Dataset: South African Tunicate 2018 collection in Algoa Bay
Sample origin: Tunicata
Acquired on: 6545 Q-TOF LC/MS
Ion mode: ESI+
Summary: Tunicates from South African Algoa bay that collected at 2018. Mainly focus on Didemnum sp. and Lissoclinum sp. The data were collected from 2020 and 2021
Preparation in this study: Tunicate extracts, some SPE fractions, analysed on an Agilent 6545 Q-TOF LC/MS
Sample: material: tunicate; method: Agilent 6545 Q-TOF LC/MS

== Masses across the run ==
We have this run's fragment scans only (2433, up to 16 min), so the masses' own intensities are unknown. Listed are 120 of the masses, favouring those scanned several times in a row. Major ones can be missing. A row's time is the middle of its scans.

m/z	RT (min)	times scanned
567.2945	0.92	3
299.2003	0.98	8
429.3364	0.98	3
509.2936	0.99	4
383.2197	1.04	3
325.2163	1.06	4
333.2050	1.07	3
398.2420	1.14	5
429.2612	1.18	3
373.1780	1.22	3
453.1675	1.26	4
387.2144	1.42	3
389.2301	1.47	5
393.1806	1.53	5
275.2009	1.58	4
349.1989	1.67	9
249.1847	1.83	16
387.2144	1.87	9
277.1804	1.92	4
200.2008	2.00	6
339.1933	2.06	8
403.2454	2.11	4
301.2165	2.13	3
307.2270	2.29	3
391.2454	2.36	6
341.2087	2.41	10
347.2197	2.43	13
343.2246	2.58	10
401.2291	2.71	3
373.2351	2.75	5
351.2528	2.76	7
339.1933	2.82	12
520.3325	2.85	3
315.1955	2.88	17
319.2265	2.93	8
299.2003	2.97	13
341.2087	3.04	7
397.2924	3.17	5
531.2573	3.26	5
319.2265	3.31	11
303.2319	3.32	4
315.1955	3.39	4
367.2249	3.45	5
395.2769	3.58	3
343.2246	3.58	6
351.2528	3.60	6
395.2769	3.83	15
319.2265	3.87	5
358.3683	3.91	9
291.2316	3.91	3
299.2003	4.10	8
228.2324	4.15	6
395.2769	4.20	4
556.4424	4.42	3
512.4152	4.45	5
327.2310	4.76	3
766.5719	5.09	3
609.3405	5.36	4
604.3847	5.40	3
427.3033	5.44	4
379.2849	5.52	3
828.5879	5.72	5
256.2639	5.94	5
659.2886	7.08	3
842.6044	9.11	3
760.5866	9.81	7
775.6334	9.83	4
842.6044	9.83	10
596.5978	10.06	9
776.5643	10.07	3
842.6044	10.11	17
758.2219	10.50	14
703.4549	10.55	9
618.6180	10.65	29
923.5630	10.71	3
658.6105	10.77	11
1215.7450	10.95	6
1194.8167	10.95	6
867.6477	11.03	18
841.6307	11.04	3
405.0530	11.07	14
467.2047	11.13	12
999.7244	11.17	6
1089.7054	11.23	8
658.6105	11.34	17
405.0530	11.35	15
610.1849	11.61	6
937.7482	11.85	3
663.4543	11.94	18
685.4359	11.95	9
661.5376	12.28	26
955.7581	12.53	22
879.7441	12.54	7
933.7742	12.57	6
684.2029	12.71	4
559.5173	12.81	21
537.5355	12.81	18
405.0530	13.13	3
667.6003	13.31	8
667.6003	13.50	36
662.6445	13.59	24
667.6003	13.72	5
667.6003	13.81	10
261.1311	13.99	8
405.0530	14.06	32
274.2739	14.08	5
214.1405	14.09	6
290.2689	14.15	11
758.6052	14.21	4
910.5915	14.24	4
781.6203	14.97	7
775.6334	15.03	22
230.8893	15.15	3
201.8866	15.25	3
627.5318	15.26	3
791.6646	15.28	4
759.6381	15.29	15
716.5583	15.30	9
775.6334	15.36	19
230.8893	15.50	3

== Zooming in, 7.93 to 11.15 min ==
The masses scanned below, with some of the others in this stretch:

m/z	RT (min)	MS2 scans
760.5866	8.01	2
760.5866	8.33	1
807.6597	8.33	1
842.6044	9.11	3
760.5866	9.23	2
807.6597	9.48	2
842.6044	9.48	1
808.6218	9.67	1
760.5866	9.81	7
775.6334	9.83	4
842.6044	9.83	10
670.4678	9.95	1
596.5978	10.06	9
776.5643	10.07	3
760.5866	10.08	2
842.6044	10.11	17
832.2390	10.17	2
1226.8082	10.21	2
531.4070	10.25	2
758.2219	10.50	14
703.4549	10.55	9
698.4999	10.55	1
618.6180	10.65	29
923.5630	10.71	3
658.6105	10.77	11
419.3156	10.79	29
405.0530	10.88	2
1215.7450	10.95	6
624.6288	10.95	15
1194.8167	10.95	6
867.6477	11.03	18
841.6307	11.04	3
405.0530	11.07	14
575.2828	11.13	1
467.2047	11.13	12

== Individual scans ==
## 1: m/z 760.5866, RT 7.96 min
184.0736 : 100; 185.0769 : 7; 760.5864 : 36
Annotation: Likely formula C42H82NO8P ([M+H]+, ion C42H83NO8P+). Estimated probability 0.94. Likely class: Glycerophospholipids.

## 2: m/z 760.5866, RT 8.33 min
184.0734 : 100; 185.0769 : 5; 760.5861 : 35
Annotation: Likely formula C42H82NO8P ([M+H]+, ion C42H83NO8P+). Estimated probability 0.92. Likely class: Glycerophospholipids.

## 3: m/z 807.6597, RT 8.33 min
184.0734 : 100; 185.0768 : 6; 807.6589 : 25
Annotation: Ion formula C44H92N2O8P+; adduct and structure open. Estimated probability 1.00. Likely class: Glycerophospholipids.

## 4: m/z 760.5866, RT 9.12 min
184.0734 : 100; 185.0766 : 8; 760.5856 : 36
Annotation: Likely formula C42H82NO8P ([M+H]+, ion C42H83NO8P+). Estimated probability 0.94. Likely class: Glycerophospholipids.

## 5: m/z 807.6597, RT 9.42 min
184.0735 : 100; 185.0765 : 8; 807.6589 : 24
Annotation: Ion formula C44H92N2O8P+; adduct and structure open. Estimated probability 1.00. Likely class: Glycerophospholipids.

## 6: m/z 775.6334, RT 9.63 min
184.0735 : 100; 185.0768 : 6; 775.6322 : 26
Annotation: Probably SM 38:1;O3, C43H88N2O7P, as [M]+. Estimated probability 0.85.

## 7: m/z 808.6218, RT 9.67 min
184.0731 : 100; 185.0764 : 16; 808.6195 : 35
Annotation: Tentative composition C47H87NO7P+. Estimated probability 0.87. Likely class: Glycerophospholipids.

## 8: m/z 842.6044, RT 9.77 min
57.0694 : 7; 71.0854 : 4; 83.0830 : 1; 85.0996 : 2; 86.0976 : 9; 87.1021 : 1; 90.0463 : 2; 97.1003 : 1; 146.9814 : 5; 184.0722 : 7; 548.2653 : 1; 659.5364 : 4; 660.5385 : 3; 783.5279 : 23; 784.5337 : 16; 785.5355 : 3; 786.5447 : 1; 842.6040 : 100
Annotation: Likely formula C48H86NO7P ([M+Na]+, ion C48H86NNaO7P+). Estimated probability 0.93.

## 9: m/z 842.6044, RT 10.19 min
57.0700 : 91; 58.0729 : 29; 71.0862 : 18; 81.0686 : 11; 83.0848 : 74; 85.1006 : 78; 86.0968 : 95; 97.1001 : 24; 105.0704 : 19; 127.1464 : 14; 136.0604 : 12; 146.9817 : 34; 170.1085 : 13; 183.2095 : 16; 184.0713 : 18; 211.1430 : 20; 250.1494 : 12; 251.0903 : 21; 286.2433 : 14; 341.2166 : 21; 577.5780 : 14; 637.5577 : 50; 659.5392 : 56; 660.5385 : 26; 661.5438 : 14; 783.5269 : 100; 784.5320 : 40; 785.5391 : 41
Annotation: Likely formula C48H86NO7P ([M+Na]+, ion C48H86NNaO7P+). Estimated probability 0.88. Likely class: Glycerophospholipids. A better scan would help confirm this.

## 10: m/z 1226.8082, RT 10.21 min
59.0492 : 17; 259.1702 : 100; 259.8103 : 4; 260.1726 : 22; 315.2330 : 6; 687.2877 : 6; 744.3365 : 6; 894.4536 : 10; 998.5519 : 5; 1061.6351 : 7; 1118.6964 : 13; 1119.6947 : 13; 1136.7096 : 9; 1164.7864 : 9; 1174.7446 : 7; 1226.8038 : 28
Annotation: Tentative composition C61H109N11NaO13+. Estimated probability 0.53.

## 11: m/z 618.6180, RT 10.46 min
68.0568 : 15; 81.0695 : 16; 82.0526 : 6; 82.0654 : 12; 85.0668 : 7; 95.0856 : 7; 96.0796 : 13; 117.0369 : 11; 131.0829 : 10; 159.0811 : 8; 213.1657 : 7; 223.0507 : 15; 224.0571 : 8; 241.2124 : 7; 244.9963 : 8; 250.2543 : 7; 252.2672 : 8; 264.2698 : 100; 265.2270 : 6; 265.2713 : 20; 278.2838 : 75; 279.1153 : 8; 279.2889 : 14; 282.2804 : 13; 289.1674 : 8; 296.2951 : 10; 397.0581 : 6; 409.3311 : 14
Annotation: Lipid: Cer 41:1;O2 (C41H81NO3, [M+H-H2O]+).

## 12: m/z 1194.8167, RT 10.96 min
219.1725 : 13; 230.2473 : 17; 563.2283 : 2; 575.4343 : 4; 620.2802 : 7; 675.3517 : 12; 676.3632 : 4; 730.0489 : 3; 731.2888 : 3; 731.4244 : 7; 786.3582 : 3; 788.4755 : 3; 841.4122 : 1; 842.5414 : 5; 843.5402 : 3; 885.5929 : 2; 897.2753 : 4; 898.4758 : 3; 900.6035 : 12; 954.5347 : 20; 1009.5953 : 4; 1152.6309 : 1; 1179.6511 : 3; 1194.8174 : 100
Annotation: Tentative composition C73H112NO12+. Estimated probability 0.61.

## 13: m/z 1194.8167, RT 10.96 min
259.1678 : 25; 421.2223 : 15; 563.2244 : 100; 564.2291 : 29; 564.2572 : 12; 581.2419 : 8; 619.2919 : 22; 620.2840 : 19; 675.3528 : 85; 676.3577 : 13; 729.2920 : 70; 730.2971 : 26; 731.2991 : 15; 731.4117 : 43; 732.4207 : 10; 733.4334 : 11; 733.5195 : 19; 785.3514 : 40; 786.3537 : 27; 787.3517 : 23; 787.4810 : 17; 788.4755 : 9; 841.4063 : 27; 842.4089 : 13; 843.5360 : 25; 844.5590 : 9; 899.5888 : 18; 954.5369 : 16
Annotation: Tentative composition C73H112NO12+. Another ion of the same compound would help confirm this. Estimated probability 0.66.

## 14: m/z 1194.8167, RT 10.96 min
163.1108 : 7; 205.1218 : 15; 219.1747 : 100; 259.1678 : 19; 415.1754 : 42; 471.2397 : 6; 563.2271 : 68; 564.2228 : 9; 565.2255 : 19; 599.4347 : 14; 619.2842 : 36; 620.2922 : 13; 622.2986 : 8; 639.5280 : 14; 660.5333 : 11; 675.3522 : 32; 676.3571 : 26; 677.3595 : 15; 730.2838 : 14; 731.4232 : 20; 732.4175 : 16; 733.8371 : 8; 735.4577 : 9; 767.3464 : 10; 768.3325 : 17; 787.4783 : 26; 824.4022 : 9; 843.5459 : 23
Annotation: Tentative composition C73H112NO12+. Estimated probability 0.69. Likely class: Carboxylic acids and derivatives.

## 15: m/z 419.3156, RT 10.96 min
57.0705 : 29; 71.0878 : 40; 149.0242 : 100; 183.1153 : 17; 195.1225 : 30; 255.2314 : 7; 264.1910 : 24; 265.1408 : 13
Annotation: Ion formula C26H43O4+; adduct and structure open. A better scan would help confirm this.

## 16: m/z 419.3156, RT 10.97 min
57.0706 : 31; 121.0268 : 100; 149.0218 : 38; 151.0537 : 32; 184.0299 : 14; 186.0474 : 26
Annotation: Ion formula C26H43O4+; adduct and structure open. Some main peaks are unassigned, so the spectrum may be mixed.

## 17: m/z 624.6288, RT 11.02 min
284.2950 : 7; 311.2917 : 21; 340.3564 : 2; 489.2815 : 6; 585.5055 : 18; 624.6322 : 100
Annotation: Tentative composition C40H82NO3+.

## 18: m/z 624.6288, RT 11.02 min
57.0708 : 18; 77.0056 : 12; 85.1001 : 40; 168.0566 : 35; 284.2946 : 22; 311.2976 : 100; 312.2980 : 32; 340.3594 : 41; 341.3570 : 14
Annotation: Tentative composition C40H82NO3+. A better scan would help confirm this.

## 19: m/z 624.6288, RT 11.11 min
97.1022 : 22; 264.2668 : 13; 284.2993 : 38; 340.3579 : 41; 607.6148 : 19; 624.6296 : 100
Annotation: Probably Cer 40:0;O2, C40H81NO3, as [M+H]+.

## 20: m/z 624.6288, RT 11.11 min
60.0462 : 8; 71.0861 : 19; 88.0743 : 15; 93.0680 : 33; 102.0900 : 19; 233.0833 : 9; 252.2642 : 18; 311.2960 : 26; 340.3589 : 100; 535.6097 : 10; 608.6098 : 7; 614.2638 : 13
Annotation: Tentative composition C40H82NO3+. Estimated probability 0.86.

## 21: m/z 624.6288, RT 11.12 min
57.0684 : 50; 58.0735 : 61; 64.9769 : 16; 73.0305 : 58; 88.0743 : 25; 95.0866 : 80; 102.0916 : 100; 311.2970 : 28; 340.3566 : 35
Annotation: Ion formula C40H82NO3+; adduct and structure open.

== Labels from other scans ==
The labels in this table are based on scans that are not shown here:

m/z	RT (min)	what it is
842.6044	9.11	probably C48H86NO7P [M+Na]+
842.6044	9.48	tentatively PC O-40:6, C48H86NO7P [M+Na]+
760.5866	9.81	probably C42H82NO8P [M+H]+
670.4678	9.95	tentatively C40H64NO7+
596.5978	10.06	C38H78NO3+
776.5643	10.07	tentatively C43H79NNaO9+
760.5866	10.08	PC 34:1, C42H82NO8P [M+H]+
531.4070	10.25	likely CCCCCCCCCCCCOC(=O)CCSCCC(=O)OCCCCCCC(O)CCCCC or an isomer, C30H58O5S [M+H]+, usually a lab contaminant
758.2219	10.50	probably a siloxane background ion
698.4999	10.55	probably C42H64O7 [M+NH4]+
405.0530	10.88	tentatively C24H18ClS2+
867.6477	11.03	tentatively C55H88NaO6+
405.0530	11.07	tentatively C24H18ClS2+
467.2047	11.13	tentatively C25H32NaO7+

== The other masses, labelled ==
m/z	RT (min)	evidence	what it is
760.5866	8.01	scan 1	probably C42H82NO8P [M+H]+
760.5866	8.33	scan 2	probably C42H82NO8P [M+H]+
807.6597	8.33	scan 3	C44H92N2O8P+
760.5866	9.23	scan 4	probably C42H82NO8P [M+H]+
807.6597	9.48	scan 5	C44H92N2O8P+
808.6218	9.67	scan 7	tentatively C47H87NO7P+
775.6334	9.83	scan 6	likely SM 38:1;O3, C43H88N2O7P [M]+
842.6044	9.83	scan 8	probably C48H86NO7P [M+Na]+
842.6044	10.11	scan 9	probably C48H86NO7P [M+Na]+
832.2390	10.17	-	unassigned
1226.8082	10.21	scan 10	tentatively C61H109N11NaO13+
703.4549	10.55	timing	probably [M+Na]+ of the molecule that gives 698.4999 (C42H64O7)
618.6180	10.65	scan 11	Cer 41:1;O2, C41H81NO3 [M+H-H2O]+
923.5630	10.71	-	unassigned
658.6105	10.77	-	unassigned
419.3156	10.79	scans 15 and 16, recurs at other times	probably C26H43O4+ (perhaps background, or a peak's tail)
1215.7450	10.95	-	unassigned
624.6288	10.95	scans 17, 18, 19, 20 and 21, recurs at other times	likely Cer 40:0;O2, C40H81NO3 [M+H]+ (perhaps background, or a peak's tail)
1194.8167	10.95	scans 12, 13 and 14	tentatively C73H112NO12+
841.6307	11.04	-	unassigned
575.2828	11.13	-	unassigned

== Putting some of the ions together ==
- At 10.55 min, 2 masses probably come from one molecule, C42H64O7: 698.4999 [M+NH4]+ and 703.4549 [M+Na]+.